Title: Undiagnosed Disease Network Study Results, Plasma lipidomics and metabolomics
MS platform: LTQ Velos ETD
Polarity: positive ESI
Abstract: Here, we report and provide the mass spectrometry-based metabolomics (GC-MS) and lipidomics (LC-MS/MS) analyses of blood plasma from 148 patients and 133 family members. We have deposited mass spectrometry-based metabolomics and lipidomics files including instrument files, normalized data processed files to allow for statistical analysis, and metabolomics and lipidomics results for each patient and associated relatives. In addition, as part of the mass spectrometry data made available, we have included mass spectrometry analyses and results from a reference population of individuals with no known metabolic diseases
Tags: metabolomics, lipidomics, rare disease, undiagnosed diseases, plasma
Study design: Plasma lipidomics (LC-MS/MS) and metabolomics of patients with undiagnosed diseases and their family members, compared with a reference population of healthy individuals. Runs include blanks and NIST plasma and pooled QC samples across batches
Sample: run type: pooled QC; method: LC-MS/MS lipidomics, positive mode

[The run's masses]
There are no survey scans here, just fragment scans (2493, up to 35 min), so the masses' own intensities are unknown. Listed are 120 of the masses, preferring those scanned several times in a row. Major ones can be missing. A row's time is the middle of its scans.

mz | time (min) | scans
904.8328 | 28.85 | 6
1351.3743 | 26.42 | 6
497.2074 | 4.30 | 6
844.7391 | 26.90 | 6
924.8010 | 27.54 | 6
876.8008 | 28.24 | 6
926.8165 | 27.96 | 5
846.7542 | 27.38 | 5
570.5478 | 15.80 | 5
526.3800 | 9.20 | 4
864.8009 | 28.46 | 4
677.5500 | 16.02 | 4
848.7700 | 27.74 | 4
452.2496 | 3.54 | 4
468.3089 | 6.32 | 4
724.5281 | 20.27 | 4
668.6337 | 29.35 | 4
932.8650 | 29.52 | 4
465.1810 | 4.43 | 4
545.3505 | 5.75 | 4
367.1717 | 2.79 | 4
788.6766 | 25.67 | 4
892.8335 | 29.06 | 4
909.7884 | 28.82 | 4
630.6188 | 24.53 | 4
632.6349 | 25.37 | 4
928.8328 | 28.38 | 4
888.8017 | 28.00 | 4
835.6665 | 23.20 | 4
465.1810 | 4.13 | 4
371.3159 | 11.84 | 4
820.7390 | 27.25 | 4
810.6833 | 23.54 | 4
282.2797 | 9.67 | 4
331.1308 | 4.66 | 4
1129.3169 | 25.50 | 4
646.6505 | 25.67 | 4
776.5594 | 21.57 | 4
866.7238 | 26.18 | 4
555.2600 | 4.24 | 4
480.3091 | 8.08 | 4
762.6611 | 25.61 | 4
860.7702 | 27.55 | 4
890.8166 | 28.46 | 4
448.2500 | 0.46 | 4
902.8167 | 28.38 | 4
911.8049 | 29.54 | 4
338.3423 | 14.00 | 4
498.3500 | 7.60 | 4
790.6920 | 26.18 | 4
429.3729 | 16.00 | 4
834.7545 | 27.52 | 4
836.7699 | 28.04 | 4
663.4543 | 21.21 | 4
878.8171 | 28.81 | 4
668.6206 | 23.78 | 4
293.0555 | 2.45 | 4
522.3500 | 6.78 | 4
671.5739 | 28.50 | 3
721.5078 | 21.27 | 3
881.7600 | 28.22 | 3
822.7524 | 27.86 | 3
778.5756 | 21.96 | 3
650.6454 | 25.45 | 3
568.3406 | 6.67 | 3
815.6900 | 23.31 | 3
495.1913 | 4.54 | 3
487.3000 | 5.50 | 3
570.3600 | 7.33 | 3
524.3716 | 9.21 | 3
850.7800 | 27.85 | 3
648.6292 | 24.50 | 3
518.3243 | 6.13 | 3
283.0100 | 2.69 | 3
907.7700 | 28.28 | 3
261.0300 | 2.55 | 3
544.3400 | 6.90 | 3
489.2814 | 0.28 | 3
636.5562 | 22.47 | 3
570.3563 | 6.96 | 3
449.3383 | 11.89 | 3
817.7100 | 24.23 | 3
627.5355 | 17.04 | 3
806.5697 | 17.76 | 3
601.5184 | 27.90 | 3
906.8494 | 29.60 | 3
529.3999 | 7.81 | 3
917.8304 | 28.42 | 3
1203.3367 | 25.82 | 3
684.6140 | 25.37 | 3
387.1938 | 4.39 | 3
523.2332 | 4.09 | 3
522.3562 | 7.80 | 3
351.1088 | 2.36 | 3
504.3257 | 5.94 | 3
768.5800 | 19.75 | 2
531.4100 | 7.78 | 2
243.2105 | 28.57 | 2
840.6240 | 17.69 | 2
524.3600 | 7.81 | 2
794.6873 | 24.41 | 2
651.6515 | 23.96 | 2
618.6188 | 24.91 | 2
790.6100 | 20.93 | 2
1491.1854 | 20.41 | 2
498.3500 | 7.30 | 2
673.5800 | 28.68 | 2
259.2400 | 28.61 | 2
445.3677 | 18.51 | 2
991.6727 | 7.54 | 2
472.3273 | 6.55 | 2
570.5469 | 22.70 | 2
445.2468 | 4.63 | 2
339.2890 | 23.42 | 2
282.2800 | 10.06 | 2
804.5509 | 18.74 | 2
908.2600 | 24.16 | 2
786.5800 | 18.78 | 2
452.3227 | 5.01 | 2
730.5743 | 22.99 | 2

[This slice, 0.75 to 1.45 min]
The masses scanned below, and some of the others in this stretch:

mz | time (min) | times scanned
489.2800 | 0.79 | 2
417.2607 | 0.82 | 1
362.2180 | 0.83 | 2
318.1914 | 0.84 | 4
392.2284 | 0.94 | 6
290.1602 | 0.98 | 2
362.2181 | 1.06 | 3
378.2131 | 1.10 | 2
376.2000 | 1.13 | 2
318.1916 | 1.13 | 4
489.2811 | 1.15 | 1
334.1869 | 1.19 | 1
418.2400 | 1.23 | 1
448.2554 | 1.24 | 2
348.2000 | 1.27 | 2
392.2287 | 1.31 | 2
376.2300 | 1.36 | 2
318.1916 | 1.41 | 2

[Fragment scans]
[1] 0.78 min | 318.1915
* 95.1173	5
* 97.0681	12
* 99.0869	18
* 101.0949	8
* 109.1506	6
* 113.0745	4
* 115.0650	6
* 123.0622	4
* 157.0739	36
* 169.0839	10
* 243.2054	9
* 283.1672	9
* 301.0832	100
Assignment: Composition C15H28NO6+; not identified further. A better scan would help confirm this. Much of the strong signal is not assigned to this ion.

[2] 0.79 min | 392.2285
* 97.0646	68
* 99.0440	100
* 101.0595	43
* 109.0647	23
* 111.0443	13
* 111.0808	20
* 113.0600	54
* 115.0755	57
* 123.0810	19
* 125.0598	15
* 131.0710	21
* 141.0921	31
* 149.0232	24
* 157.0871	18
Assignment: Ion formula probably C18H34NO8+.
Fragment ions: 97.0646 C6H9O+; 99.0440 C5H7O2+; 101.0595 C5H9O2+; 109.0647 C7H9O+; 111.0443 C6H7O2+; 111.0808 C7H11O+; 113.0600 C6H9O2+; 115.0755 C6H11O2+; 123.0810 C8H11O+; 125.0598 C7H9O2+; 131.0710 C6H11O3+; 141.0921 C8H13O2+; 149.0232 C8H5O3+; 157.0871 C8H13O3+

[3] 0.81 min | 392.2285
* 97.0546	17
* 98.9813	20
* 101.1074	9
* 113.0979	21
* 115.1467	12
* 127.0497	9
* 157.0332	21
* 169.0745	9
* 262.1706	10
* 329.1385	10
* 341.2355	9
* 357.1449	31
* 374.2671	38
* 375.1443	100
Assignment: Small ions: 127.0497 C5H7N2O2+, 101.1074 C5H13N2+.

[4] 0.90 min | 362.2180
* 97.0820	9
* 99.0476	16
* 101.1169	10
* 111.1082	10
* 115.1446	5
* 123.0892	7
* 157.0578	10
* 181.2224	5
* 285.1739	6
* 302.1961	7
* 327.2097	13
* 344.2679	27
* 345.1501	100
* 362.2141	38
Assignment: Composition C17H32NO7+; not identified further. A better scan would help confirm this. Much of the strong signal is not assigned to this ion.

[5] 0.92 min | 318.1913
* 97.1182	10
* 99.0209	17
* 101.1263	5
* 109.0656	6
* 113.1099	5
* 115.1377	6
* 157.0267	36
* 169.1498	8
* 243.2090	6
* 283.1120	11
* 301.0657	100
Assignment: Composition C15H28NO6+; not identified further. A better scan would help confirm this. Much of the strong signal is not assigned to this ion.

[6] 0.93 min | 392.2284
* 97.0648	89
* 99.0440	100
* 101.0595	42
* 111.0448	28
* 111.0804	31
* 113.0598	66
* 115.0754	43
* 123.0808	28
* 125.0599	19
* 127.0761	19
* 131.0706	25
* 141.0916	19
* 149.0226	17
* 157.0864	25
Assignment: Ion formula probably C18H34NO8+.
Fragment ions: 97.0648 C6H9O+; 99.0440 C5H7O2+; 101.0595 C5H9O2+; 111.0448 C6H7O2+; 111.0804 C7H11O+; 113.0598 C6H9O2+; 115.0754 C6H11O2+; 123.0808 C8H11O+; 125.0599 C7H9O2+; 127.0761 C7H11O2+; 131.0706 C6H11O3+; 141.0916 C8H13O2+; 149.0226 C8H5O3+; 157.0864 C8H13O3+

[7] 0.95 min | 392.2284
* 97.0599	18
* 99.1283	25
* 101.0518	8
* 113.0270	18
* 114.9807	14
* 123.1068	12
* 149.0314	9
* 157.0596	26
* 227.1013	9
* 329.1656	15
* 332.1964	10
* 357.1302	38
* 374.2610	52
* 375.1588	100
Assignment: Not annotated.

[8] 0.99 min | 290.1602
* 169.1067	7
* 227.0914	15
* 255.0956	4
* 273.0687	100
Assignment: Composition C13H24NO6+; not identified further. A better scan would help confirm this. Much of the strong signal is not assigned to this ion.

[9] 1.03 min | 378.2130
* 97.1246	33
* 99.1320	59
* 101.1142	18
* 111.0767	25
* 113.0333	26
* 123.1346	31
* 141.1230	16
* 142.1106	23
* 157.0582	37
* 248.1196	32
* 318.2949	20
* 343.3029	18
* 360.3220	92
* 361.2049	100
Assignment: Ion formula probably C17H32NO8+. A better scan would help confirm this. Much of the strong signal is not assigned to this ion.

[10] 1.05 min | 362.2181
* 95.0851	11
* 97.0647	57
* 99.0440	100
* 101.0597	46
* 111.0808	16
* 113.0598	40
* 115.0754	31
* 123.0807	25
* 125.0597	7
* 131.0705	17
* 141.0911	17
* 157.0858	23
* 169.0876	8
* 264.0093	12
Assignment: Ion C17H32NO7+, likely [M+NH4]+ of C17H28O7; structure open.
Fragment ions: 95.0851 C7H11+; 97.0647 C6H9O+; 99.0440 C5H7O2+; 101.0597 C5H9O2+; 111.0808 C7H11O+; 113.0598 C6H9O2+; 115.0754 C6H11O2+; 123.0807 C8H11O+; 125.0597 C7H9O2+; 131.0705 C6H11O3+; 141.0911 C8H13O2+; 157.0858 C8H13O3+

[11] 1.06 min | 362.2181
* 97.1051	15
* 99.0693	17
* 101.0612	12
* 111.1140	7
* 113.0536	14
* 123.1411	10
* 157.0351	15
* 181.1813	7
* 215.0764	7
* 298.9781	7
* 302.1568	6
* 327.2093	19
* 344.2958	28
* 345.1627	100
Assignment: Composition C17H32NO7+; not identified further. A better scan would help confirm this. Much of the strong signal is not assigned to this ion.

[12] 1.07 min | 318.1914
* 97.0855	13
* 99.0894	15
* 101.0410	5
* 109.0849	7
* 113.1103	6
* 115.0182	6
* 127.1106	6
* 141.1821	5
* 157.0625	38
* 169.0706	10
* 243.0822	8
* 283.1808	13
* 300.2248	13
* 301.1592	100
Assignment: Composition C15H28NO6+; not identified further. A better scan would help confirm this. Much of the strong signal is not assigned to this ion.

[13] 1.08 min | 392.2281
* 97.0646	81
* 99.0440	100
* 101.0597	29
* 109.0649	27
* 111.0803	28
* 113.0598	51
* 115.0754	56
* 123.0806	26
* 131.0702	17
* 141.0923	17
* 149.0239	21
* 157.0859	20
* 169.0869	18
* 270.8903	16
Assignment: Ion formula probably C18H34NO8+.
Fragment ions: 97.0646 C6H9O+; 99.0440 C5H7O2+; 101.0597 C5H9O2+; 109.0649 C7H9O+; 111.0803 C7H11O+; 113.0598 C6H9O2+; 115.0754 C6H11O2+; 123.0806 C8H11O+; 131.0702 C6H11O3+; 149.0239 C8H5O3+; 157.0859 C8H13O3+; 169.0869 C9H13O3+

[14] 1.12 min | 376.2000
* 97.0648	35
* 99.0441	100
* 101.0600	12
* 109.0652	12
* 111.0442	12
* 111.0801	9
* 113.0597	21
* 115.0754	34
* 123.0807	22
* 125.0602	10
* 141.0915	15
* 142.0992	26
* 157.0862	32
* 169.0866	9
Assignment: Small ions: 157.0862 C8H13O3+, 141.0915 C8H13O2+, 125.0602 C7H9O2+, 123.0807 C8H11O+, 111.0442 C6H7O2+, 109.0652 C7H9O+, 101.0600 C5H9O2+.

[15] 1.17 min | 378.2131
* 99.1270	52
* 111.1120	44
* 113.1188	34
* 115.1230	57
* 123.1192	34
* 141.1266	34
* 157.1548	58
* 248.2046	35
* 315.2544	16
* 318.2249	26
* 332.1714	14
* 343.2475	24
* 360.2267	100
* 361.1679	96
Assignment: Ion formula probably C17H32NO8+. A better scan would help confirm this. Much of the strong signal is not assigned to this ion.

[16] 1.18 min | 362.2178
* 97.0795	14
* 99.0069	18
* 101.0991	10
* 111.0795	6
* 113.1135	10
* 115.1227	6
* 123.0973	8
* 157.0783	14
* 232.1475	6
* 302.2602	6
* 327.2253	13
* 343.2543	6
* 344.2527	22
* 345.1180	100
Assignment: Composition C17H32NO7+; not identified further. A better scan would help confirm this. Much of the strong signal is not assigned to this ion.

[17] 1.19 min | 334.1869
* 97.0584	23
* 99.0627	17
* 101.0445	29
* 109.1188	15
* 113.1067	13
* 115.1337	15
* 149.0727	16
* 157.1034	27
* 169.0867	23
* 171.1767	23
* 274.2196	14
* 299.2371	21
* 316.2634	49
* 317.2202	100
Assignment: Small ions: 169.0867 C9H13O3+, 113.1067 C6H13N2+.

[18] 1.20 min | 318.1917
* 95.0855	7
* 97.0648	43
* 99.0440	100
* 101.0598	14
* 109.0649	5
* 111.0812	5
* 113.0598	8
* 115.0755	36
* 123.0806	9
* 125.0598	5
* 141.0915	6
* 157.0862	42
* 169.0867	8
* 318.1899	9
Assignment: Ion C15H28NO6+, likely [M+NH4]+ of C15H24O6; structure open.
Fragment ions: 95.0855 C7H11+; 97.0648 C6H9O+; 99.0440 C5H7O2+; 101.0598 C5H9O2+; 109.0649 C7H9O+; 111.0812 C7H11O+; 113.0598 C6H9O2+; 115.0755 C6H11O2+; 123.0806 C8H11O+; 125.0598 C7H9O2+; 141.0915 C8H13O2+; 157.0862 C8H13O3+; 169.0867 C9H13O3+; 318.1899 precursor
Candidates for C15H24O6 [M+NH4]+, with the chance of each: CC=COC1C(C2COC(C)(C)O2)OC2OC(C)(C)OC21: 0.11; not listed: 0.89

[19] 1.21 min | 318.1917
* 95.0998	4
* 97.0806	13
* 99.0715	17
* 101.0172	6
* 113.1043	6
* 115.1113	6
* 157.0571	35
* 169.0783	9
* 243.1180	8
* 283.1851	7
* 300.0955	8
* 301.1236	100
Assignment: Composition C15H28NO6+; not identified further. A better scan would help confirm this. Much of the strong signal is not assigned to this ion.

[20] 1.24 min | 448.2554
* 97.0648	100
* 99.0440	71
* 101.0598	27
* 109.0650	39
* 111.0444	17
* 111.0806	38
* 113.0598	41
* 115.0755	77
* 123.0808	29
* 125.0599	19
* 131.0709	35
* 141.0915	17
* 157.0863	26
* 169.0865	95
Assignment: Ion formula probably C21H38NO9+.
Fragment ions: 97.0648 C6H9O+; 99.0440 C5H7O2+; 101.0598 C5H9O2+; 109.0650 C7H9O+; 111.0444 C6H7O2+; 111.0806 C7H11O+; 113.0598 C6H9O2+; 115.0755 C6H11O2+; 123.0808 C8H11O+; 125.0599 C7H9O2+; 131.0709 C6H11O3+; 141.0915 C8H13O2+; 157.0863 C8H13O3+; 169.0865 C9H13O3+

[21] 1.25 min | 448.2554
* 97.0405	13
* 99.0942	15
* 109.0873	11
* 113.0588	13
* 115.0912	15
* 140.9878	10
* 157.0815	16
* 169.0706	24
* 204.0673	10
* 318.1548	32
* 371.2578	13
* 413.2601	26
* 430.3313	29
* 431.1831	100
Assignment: Small ions: 97.0405 C4H5N2O+.

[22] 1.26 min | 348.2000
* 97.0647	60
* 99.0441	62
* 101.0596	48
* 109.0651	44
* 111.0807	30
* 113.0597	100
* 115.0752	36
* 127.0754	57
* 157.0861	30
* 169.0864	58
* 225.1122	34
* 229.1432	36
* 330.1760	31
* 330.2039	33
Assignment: Ion C16H30NO7+, likely [M+NH4]+ of C16H26O7; structure open.
Fragment ions: 97.0647 C6H9O+; 99.0441 C5H7O2+; 101.0596 C5H9O2+; 109.0651 C7H9O+; 111.0807 C7H11O+; 113.0597 C6H9O2+; 115.0752 C6H11O2+; 127.0754 C7H11O2+; 157.0861 C8H13O3+; 169.0864 C9H13O3+; 229.1432 C12H21O4+

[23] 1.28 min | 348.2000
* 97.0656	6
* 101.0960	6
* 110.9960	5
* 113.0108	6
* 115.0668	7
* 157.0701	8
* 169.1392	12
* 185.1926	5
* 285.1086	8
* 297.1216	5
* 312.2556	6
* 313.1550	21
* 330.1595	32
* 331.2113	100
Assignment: Ion formula probably C16H30NO7+. A better scan would help confirm this. Much of the strong signal is not assigned to this ion.

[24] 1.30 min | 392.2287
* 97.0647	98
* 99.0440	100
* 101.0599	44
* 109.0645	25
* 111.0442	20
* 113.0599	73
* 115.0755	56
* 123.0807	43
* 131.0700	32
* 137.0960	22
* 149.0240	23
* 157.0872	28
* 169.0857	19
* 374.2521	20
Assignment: Ion formula probably C18H34NO8+.
Fragment ions: 97.0647 C6H9O+; 99.0440 C5H7O2+; 101.0599 C5H9O2+; 109.0645 C7H9O+; 111.0442 C6H7O2+; 113.0599 C6H9O2+; 115.0755 C6H11O2+; 123.0807 C8H11O+; 131.0700 C6H11O3+; 137.0960 C9H13O+; 149.0240 C8H5O3+; 169.0857 C9H13O3+

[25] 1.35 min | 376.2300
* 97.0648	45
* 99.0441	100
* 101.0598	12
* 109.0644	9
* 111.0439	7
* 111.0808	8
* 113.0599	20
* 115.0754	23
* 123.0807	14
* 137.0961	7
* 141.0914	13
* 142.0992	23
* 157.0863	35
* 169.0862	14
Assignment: Ranked ion formulas (unconfirmed): C16H35NNaO7+, score 0.77. Top candidate: [M+Na]+ of C16H35NO7. Under C16H35NNaO7+: fragment formulas: 169.0862 C9H13O3+, 157.0863 C8H13O3+, 141.0914 C8H13O2+, 137.0961 C9H13O+, 123.0807 C8H11O+, 115.0754 C6H11O2+, 113.0599 C6H9O2+, 111.0808 C7H11O+, 111.0439 C6H7O2+, 109.0644 C7H9O+, 101.0598 C5H9O2+, 99.0441 C5H7O2+, 97.0648 C6H9O+.

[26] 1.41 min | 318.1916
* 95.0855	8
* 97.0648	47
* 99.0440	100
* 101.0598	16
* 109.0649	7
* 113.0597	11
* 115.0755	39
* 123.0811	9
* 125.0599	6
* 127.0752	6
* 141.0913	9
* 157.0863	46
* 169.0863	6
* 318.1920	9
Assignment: Ion C15H28NO6+, likely [M+NH4]+ of C15H24O6; structure open.
Fragment ions: 95.0855 C7H11+; 97.0648 C6H9O+; 99.0440 C5H7O2+; 101.0598 C5H9O2+; 109.0649 C7H9O+; 113.0597 C6H9O2+; 115.0755 C6H11O2+; 123.0811 C8H11O+; 125.0599 C7H9O2+; 127.0752 C7H11O2+; 141.0913 C8H13O2+; 157.0863 C8H13O3+; 169.0863 C9H13O3+; 318.1920 precursor
Candidates for C15H24O6 [M+NH4]+, with the chance of each: CC=COC1C(C2COC(C)(C)O2)OC2OC(C)(C)OC21: 0.11; not listed: 0.89

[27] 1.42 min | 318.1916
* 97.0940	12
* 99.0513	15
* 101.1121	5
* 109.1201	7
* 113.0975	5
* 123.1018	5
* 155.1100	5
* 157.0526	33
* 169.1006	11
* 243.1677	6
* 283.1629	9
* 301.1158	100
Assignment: Composition C15H28NO6+; not identified further. A better scan would help confirm this. Much of the strong signal is not assigned to this ion.

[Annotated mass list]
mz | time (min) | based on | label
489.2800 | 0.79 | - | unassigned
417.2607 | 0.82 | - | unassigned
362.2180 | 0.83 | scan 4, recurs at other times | probably C17H32NO7+ (the spectrum may be mixed) (perhaps background, or a peak's tail)
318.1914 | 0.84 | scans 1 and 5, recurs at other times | probably C15H28NO6+ (the spectrum may be mixed) (perhaps background, or a peak's tail)
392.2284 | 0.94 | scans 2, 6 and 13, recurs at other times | tentatively C18H34NO8+ (perhaps background, or a peak's tail)
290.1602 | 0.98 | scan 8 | probably C13H24NO6+ (the spectrum may be mixed)
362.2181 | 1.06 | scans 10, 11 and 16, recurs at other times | probably C17H28O7 [M+NH4]+ (perhaps background, or a peak's tail)
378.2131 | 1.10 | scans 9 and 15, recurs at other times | tentatively C17H32NO8+ (the spectrum may be mixed) (perhaps background, or a peak's tail)
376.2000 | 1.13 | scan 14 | unassigned
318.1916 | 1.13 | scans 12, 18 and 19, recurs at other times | probably C15H24O6 [M+NH4]+ (perhaps background, or a peak's tail)
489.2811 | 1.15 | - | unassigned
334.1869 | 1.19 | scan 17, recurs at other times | unassigned (perhaps background, or a peak's tail)
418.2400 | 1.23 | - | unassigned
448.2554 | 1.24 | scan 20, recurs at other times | tentatively C21H38NO9+ (perhaps background, or a peak's tail)
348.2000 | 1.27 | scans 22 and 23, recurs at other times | probably C16H26O7 [M+NH4]+ (perhaps background, or a peak's tail)
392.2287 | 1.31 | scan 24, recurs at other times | tentatively C18H34NO8+ (perhaps background, or a peak's tail)
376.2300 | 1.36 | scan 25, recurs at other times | unassigned (perhaps background, or a peak's tail)
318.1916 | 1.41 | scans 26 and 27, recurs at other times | probably C15H24O6 [M+NH4]+ (perhaps background, or a peak's tail)